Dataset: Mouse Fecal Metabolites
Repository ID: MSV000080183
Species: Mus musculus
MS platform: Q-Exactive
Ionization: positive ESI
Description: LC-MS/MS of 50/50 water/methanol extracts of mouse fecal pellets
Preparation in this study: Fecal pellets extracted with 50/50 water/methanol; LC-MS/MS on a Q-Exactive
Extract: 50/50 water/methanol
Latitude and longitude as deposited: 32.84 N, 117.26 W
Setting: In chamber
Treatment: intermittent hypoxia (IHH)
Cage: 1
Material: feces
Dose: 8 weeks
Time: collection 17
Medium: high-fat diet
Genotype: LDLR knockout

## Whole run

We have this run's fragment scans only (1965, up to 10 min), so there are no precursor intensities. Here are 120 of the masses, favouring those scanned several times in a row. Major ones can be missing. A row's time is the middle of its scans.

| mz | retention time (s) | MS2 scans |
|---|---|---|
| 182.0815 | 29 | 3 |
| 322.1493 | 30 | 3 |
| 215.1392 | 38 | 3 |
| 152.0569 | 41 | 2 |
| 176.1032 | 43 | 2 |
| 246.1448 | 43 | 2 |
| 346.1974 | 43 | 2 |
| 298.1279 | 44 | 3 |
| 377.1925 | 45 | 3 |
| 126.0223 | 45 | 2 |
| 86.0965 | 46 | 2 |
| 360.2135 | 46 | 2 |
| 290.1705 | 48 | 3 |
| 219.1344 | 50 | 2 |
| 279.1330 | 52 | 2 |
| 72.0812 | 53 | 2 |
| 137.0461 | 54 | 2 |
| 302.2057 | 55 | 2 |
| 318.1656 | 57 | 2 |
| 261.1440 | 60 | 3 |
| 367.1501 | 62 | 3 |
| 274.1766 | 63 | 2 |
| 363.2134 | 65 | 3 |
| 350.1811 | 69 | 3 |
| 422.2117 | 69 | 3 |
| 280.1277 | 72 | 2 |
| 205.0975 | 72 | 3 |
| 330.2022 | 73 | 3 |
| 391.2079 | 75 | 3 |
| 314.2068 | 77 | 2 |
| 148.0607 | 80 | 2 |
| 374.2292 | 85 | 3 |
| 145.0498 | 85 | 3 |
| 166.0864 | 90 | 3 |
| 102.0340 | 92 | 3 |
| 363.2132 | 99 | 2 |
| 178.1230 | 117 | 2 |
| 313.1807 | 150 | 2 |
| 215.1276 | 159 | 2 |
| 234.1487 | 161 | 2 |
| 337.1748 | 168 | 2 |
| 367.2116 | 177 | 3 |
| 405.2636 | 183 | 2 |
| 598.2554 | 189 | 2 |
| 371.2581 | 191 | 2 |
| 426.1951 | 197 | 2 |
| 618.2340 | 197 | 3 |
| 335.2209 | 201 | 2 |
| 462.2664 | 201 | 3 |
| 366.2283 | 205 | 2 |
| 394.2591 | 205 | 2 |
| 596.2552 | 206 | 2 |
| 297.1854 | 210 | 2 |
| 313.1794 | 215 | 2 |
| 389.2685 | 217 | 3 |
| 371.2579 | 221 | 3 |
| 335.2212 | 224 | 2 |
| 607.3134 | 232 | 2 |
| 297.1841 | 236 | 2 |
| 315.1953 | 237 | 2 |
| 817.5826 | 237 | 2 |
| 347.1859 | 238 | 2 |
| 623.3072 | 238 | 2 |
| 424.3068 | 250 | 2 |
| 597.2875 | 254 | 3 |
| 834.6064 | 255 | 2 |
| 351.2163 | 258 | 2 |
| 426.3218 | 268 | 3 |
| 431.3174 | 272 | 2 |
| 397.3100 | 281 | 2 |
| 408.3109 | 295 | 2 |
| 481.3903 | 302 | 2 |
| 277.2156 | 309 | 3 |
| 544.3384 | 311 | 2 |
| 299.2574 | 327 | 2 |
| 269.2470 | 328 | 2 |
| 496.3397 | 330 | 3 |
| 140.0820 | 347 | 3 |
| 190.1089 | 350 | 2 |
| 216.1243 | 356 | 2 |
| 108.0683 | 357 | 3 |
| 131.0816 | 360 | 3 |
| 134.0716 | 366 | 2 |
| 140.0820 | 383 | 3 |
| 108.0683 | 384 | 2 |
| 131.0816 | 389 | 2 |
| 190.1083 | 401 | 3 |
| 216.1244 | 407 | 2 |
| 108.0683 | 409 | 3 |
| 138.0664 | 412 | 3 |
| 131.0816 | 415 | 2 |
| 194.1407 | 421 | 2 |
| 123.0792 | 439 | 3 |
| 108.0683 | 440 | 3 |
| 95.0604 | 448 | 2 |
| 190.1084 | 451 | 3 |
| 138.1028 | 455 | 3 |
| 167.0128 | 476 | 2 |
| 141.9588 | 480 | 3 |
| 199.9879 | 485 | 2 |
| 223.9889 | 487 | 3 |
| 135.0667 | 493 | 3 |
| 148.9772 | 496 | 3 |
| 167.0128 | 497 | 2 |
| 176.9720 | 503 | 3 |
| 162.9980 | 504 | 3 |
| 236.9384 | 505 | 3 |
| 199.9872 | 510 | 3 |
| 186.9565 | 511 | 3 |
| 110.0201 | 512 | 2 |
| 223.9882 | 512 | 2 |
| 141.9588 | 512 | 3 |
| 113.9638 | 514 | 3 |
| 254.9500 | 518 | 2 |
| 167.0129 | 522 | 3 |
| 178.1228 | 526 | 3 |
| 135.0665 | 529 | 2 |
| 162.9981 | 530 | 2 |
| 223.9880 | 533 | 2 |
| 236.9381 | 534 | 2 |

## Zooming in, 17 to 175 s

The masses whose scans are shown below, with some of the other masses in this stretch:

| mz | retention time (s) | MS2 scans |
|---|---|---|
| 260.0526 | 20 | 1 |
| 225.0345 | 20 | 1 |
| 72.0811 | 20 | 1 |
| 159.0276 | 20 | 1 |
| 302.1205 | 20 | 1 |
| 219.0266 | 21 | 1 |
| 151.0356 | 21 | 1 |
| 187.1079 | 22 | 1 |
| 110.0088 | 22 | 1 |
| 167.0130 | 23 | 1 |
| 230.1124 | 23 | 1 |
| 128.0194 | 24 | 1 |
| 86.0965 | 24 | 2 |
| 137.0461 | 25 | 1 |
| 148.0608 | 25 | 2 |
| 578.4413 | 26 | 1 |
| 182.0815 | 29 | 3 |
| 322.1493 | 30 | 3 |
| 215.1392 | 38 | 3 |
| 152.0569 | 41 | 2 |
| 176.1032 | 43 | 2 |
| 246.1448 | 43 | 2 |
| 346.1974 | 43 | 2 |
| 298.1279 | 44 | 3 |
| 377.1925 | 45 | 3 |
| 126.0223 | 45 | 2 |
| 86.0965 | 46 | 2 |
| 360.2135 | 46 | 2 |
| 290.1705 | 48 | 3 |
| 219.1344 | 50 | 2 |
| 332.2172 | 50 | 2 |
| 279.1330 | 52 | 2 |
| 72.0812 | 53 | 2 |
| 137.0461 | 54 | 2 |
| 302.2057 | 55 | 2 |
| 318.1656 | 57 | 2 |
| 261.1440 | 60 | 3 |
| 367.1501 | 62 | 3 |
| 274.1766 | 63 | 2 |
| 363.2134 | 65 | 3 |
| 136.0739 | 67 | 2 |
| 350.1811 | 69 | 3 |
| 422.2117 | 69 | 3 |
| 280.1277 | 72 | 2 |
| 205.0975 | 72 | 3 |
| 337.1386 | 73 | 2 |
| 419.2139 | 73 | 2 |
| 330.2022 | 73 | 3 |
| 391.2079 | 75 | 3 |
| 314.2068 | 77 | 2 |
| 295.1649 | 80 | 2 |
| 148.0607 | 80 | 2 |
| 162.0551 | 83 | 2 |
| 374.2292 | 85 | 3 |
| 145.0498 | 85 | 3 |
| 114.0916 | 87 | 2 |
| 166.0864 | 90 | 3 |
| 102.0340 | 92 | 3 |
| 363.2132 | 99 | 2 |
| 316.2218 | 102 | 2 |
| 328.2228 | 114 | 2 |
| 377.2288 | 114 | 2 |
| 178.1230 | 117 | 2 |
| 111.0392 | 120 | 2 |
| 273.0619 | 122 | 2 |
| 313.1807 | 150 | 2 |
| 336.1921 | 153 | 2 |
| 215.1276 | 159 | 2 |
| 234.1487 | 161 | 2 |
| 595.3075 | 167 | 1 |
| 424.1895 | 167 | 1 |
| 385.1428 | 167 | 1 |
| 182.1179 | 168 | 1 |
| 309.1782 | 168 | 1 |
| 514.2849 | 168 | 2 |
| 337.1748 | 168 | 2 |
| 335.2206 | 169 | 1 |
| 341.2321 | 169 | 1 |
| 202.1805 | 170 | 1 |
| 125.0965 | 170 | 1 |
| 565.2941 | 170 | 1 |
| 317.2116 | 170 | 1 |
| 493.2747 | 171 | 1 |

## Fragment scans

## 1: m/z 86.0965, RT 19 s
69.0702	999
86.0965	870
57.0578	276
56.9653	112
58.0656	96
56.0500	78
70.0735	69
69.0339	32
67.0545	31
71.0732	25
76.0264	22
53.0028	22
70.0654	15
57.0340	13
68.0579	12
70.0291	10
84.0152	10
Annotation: C5H12N+; most likely C5H11N as [M+H]+. No structure assigned. Confidence 0.81.
Peaks:
m/z 56.0500 C3H6N+ loss of C2H6
m/z 58.0656 C3H8N+ loss of C2H4
m/z 69.0702 C5H9+ loss of NH3
m/z 86.0965 precursor

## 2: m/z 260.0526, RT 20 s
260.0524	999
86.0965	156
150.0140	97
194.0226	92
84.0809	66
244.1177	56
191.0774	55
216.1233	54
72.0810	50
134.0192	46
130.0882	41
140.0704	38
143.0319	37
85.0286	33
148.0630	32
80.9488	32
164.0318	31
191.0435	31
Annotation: Best ion formula, uncertain: C11H11NNaO5+. This ion alone may not settle the call.

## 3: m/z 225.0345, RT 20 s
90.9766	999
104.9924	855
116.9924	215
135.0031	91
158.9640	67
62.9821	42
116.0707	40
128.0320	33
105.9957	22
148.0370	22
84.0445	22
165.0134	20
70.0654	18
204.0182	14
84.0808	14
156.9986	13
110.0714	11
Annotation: Ranked ion formulas (unconfirmed): C7H14O4PS+, score 0.16.

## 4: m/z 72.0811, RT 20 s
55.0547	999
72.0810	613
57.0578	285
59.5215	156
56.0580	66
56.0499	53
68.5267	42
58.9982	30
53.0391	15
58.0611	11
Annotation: The ion is C4H10N+. Possibly formed in the source. Confidence 1.00.
Peaks:
m/z 55.0547 C4H7+ loss of NH3
m/z 56.0499 C3H6N+ loss of CH4
m/z 72.0810 precursor

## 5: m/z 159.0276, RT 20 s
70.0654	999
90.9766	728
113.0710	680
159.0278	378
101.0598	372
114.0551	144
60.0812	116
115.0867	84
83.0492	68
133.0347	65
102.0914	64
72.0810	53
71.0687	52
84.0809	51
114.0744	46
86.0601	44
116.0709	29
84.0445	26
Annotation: No confident match or formula.

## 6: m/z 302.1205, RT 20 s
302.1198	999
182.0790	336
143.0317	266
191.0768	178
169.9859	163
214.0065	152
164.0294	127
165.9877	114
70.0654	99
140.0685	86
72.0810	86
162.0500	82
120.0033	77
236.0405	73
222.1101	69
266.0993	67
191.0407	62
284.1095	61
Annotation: Best ion formula, uncertain: C11H21NNaO7+. Confidence 0.56.
Peaks:
m/z 70.0654 C4H8N+
m/z 72.0810 C4H10N+
m/z 140.0685 C5H11NNaO2+ loss of C6H10O5
m/z 143.0317 C4H8NaO4+ loss of C7H13NO3
m/z 182.0790 C7H13NNaO3+ loss of C4H8O4
m/z 222.1101 C10H17NNaO3+ loss of CH4O4
m/z 284.1095 C11H19NNaO6+ loss of H2O
m/z 302.1198 precursor
Chance of each structure for C11H21NO7 [M+Na]+:
19% CC(C)C(NC(C=O)C(O)C(O)C(O)CO)C(=O)O
81% other

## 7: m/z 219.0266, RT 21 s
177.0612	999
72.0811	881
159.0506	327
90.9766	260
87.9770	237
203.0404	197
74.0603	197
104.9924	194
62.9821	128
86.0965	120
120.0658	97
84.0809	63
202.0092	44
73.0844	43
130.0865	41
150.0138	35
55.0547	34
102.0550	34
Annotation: Small ions: 74.0603 C3H8NO+.

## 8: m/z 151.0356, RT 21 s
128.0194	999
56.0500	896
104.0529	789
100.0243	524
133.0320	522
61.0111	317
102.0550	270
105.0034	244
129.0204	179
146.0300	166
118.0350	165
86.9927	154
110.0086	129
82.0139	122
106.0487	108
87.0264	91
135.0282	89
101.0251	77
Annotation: Probably not a sample metabolite as such: magnesium adduct ion, MgC5H7N2O2+. This scan alone may not settle the call. Confidence 0.77.

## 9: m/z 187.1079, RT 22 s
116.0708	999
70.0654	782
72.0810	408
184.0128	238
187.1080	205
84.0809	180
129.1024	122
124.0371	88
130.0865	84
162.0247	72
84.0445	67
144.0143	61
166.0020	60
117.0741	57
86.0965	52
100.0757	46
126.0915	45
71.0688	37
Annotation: [M+H]+ of C8H14N2O3; probably Alanyl-proline, CC(N)C(=O)N1CCCC1C(=O)O or a near isomer. Confidence 0.73. Class: Carboxylic acids and derivatives.
Peaks:
m/z 70.0654 C4H8N+ loss of C4H7NO3
m/z 72.0810 C4H10N+ loss of C4H5NO3
m/z 84.0445 C4H6NO+ loss of C4H9NO2
m/z 84.0809 C5H10N+ loss of C3H5NO3
m/z 86.0965 C5H12N+ loss of C3H3NO3
m/z 100.0757 C5H10NO+ loss of C3H5NO2
m/z 116.0708 C5H10NO2+ loss of C3H5NO
m/z 126.0915 C7H12NO+ loss of CH3NO2
m/z 129.1024 C6H13N2O+ loss of C2H2O2
m/z 130.0865 C6H12NO2+ loss of C2H3NO
m/z 187.1080 precursor

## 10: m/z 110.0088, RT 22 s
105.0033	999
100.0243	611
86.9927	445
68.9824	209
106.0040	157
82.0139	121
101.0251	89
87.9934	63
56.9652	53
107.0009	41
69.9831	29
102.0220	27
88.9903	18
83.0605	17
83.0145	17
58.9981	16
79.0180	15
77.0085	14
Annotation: Probably not a sample metabolite as such: magnesium adduct ion, MgC3H4NO2+. Confidence 0.96.

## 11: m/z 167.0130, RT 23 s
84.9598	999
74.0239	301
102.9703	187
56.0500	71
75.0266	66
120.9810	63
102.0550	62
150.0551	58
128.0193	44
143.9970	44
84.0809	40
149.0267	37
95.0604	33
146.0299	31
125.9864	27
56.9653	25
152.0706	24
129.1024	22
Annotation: Probably not a sample metabolite as such: calcium adduct ion, CaC5H7N2O2+. This scan alone may not settle the call. Confidence 0.87.

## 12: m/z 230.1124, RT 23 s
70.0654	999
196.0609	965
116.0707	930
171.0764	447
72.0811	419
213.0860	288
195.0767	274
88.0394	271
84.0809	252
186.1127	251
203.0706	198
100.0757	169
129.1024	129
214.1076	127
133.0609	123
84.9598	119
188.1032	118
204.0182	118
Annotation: C9H16N3O4+; most likely C9H15N3O4 as [M+H]+. No structure assigned. Confidence 0.83. Class: Carboxylic acids and derivatives.
Peaks:
m/z 70.0654 C4H8N+ loss of C5H8N2O4
m/z 72.0811 C4H10N+ loss of C5H6N2O4
m/z 84.0809 C5H10N+ loss of C4H6N2O4
m/z 88.0394 C3H6NO2+ loss of C6H10N2O2
m/z 100.0757 C5H10NO+ loss of C4H6N2O3
m/z 116.0707 C5H10NO2+ loss of C4H6N2O2
m/z 129.1024 C6H13N2O+ loss of C3H3NO3
m/z 133.0609 C4H9N2O3+ loss of C5H7NO
m/z 171.0764 C7H11N2O3+ loss of C2H5NO
m/z 188.1032 C7H14N3O3+ loss of C2H2O
m/z 195.0767 C9H11N2O3+ loss of H2O + NH3
m/z 213.0860 C9H13N2O4+ loss of NH3

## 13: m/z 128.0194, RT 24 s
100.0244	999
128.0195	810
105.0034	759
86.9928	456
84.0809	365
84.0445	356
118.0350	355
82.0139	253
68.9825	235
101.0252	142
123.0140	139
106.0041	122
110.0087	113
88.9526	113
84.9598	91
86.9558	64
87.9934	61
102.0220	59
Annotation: Probably not a sample metabolite as such: magnesium adduct ion, MgC3H6NO3+. Confidence 0.73.

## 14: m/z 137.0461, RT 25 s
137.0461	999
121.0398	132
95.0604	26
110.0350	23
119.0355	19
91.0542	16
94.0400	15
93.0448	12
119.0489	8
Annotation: C5H5N4O+; most likely C5H4N4O as [M+H]+. No structure assigned.

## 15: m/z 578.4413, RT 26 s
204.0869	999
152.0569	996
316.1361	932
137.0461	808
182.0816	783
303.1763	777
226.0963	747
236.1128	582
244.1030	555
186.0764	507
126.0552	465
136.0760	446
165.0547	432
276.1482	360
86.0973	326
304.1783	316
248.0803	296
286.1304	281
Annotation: Small ions: 86.0973 C5H12N+.

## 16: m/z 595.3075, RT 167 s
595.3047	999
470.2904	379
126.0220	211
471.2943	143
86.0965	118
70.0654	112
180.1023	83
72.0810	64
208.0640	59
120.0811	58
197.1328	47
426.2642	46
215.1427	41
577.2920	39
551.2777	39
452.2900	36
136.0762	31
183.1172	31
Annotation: Small ions: 120.0811 C8H10N+, 86.0965 C5H12N+, 72.0810 C4H10N+, 70.0654 C4H8N+.

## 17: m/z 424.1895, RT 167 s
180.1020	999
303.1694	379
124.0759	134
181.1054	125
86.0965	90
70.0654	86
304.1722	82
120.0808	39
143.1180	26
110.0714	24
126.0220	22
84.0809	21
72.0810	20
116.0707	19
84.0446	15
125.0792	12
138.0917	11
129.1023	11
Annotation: Small ions: 86.0965 C5H12N+, 70.0654 C4H8N+. Ranked ion formulas (unconfirmed): C20H30N3O5S+, score 0.23.

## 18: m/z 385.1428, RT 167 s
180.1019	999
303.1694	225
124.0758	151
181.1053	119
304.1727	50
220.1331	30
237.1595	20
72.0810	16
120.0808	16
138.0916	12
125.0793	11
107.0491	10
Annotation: Ranked ion formulas (unconfirmed): C17H25N2O6S+, score 0.29.

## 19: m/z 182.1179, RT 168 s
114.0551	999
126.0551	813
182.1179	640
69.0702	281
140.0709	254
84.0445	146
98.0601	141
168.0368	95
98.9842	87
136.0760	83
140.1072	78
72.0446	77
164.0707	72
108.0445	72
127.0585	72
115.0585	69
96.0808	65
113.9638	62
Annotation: C10H16NO2+; most likely C10H15NO2 as [M+H]+. No structure assigned. Confidence 0.90.
Peaks:
m/z 69.0702 C5H9+ loss of C5H7NO2
m/z 72.0446 C3H6NO+ loss of C7H10O
m/z 84.0445 C4H6NO+ loss of C6H10O
m/z 96.0808 C6H10N+ loss of C4H6O2
m/z 98.0601 C5H8NO+ loss of C5H8O
m/z 108.0445 C6H6NO+ loss of C4H10O
m/z 114.0551 C5H8NO2+ loss of C5H8
m/z 126.0551 C6H8NO2+ loss of C4H8
m/z 136.0760 C8H10NO+ loss of C2H6O
m/z 140.0709 C7H10NO2+ loss of C3H6
m/z 140.1072 C8H14NO+ loss of C2H2O
m/z 182.1179 precursor

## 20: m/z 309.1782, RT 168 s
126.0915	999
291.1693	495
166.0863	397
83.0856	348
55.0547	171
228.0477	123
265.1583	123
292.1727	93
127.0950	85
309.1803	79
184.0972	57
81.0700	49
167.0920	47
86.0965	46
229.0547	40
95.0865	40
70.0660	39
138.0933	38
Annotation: Losses from the precursor: H2O to 291.1693. Small ions: 83.0856 C6H11+, 55.0547 C4H7+. Ranked ion formulas (unconfirmed): C14H26N2NaO4+, score 0.10.

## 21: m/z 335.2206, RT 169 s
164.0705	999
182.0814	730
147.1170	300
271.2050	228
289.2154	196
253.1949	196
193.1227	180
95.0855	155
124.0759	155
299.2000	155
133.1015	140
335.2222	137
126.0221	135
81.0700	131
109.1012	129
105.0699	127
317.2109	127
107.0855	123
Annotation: Losses from the precursor: H2O to 317.2109, 2 H2O to 299.2000, CH2O2 to 289.2154, CH2O2 + H2O to 271.2050. Small ions: 147.1170 C11H15+, 133.1015 C10H13+, 109.1012 C8H13+, 107.0855 C8H11+, 105.0699 C8H9+, 95.0855 C7H11+, 81.0700 C6H9+.

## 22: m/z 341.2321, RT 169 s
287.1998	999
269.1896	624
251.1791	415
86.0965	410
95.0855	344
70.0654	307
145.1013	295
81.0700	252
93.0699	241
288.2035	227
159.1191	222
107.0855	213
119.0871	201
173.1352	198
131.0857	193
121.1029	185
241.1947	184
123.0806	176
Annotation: Losses from the precursor: 3 H2O to 287.1998. Small ions: 145.1013 C11H13+, 131.0857 C10H11+, 107.0855 C8H11+, 95.0855 C7H11+, 93.0699 C7H9+, 86.0965 C5H12N+, 81.0700 C6H9+, 70.0654 C4H8N+.

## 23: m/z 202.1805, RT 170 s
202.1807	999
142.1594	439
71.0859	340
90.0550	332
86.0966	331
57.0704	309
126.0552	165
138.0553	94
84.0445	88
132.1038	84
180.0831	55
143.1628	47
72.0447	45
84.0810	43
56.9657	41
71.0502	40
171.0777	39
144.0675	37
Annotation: C11H24NO2+; most likely C11H23NO2 as [M+H]+. No structure assigned. Confidence 0.85. Class: Carboxylic acids and derivatives.
Peaks:
m/z 57.0704 C4H9+ loss of C7H15NO2
m/z 71.0502 C4H7O+ loss of C7H17NO
m/z 71.0859 C5H11+ loss of C6H13NO2
m/z 72.0447 C3H6NO+ loss of C8H18O
m/z 84.0445 C4H6NO+
m/z 84.0810 C5H10N+ loss of C6H14O2
m/z 86.0966 C5H12N+ loss of C6H12O2
m/z 90.0550 C3H8NO2+ loss of C8H16
m/z 142.1594 C9H20N+ loss of C2H4O2
m/z 202.1807 precursor

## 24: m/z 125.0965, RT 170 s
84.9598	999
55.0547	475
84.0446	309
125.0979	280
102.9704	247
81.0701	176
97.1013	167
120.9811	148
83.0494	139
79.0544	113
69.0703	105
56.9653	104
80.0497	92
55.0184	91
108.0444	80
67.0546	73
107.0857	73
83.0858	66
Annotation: C8H13O+; most likely C8H12O as [M+H]+. No structure assigned.

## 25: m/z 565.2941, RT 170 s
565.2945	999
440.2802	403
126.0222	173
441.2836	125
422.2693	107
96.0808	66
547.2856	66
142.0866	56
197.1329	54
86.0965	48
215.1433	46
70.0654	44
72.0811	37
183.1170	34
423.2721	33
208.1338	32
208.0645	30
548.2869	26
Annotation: Losses from the precursor: H2O to 547.2856. Small ions: 96.0808 C6H10N+, 86.0965 C5H12N+, 72.0811 C4H10N+, 70.0654 C4H8N+. Ranked ion formulas (unconfirmed): C29H45N2O7S+, score 0.24.

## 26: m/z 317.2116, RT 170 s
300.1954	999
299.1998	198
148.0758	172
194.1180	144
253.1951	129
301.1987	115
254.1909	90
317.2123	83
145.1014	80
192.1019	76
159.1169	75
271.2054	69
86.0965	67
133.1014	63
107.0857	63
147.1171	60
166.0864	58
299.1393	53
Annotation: The ion is C20H29O3+. Much of the strong signal is not assigned to this ion.

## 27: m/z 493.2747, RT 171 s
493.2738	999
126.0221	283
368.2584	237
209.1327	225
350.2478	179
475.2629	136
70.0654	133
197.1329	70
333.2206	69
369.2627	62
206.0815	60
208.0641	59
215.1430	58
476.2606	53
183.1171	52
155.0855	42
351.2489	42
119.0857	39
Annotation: Losses from the precursor: H2O to 475.2629. Small ions: 155.0855 C12H11+, 119.0857 C9H11+, 70.0654 C4H8N+. Ranked ion formulas (unconfirmed): C26H41N2O5S+, score 0.24.

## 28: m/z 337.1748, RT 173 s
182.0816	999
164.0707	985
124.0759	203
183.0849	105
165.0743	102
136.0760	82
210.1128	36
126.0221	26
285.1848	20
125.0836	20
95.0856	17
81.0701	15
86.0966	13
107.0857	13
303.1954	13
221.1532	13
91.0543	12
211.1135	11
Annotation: C17H25N2O5+; most likely C17H24N2O5 as [M+H]+. No structure assigned. This scan alone may not settle the call. Confidence 0.78.
Peaks:
m/z 124.0759 C7H10NO+
m/z 136.0760 C8H10NO+
m/z 164.0707 C9H10NO2+ loss of C8H15NO3
m/z 182.0816 C9H12NO3+ loss of C8H13NO2

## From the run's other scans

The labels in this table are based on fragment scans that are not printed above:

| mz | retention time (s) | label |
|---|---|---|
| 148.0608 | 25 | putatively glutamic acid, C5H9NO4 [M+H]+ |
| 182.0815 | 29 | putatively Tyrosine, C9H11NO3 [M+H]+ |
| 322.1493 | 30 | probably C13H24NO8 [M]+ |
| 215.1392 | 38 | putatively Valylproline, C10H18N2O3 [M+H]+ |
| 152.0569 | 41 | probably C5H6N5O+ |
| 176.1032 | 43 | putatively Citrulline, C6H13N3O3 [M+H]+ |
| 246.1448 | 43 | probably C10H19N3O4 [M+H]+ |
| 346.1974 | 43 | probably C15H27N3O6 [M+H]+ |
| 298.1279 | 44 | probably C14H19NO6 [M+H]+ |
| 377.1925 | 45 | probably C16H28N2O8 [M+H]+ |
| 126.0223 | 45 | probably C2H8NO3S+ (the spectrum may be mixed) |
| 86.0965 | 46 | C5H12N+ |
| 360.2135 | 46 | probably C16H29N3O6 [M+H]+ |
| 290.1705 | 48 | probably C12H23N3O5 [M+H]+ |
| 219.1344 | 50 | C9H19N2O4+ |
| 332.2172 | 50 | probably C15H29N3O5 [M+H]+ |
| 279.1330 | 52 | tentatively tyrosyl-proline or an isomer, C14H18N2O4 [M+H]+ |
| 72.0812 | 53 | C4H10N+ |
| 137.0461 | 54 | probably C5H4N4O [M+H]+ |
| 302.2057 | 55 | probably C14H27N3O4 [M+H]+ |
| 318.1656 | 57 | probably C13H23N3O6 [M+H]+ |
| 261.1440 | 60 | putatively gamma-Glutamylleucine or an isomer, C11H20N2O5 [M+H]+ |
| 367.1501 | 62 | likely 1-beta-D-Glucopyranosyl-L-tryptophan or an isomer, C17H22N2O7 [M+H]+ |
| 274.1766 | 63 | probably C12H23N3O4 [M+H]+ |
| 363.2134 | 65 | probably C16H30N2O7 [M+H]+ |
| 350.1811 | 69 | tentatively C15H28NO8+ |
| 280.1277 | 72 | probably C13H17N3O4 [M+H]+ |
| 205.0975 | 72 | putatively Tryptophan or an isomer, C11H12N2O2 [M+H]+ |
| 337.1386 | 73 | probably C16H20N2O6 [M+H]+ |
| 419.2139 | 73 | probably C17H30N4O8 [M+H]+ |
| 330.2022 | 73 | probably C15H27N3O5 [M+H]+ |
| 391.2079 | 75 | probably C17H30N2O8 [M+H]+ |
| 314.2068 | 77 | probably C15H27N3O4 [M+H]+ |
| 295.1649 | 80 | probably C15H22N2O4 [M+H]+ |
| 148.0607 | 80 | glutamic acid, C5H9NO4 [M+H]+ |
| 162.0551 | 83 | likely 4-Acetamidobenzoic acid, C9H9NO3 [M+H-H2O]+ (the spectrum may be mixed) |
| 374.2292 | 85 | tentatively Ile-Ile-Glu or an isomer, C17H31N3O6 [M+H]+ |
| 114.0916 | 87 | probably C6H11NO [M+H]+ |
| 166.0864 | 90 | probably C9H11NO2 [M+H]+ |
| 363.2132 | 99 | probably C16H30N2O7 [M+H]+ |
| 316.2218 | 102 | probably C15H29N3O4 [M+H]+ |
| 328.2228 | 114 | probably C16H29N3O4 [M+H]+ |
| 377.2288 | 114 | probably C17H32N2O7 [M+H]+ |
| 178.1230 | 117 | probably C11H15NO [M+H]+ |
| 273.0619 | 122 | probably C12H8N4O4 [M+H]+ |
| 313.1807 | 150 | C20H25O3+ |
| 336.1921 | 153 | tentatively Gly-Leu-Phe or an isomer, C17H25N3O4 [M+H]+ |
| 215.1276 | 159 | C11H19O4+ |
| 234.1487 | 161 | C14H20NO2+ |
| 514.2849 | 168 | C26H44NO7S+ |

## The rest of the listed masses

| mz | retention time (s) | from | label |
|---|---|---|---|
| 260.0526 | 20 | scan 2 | tentatively C11H11NNaO5+ |
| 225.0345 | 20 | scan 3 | no label |
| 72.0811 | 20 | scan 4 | C4H10N+ |
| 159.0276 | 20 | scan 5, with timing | probably [M+Na]+ of the molecule that gives 137.0461 (C5H4N4O) |
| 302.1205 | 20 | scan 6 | tentatively C11H21NNaO7+ |
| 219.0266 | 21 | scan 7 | no label |
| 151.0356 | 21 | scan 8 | probably a magnesium adduct ion |
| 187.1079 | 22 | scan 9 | likely Alanyl-proline or an isomer, C8H14N2O3 [M+H]+ |
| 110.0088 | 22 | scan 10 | probably a magnesium adduct ion |
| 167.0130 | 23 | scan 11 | probably a calcium adduct ion |
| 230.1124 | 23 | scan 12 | probably C9H15N3O4 [M+H]+ |
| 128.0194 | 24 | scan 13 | probably a magnesium adduct ion |
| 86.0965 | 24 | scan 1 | probably C5H11N [M+H]+ |
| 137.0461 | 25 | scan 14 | probably C5H4N4O [M+H]+ |
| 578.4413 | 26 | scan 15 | no label |
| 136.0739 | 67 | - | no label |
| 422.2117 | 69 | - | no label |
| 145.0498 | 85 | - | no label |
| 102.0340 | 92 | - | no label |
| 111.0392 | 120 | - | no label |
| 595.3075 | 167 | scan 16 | no label |
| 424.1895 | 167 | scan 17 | no label |
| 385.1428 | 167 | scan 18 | no label |
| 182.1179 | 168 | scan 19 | probably C10H15NO2 [M+H]+ |
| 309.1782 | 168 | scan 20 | no label |
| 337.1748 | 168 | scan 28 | probably C17H24N2O5 [M+H]+ |
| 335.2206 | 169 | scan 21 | no label |
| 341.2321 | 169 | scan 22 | no label |
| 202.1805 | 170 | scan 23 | probably C11H23NO2 [M+H]+ |
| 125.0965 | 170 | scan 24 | probably C8H12O [M+H]+ |
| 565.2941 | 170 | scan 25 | no label |
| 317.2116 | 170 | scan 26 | probably C20H29O3+ (the spectrum may be mixed) |
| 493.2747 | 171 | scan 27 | no label |

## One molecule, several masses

- At 25 s, 2 masses probably come from one molecule, C5H4N4O: 137.0461 [M+H]+ and 159.0276 [M+Na]+.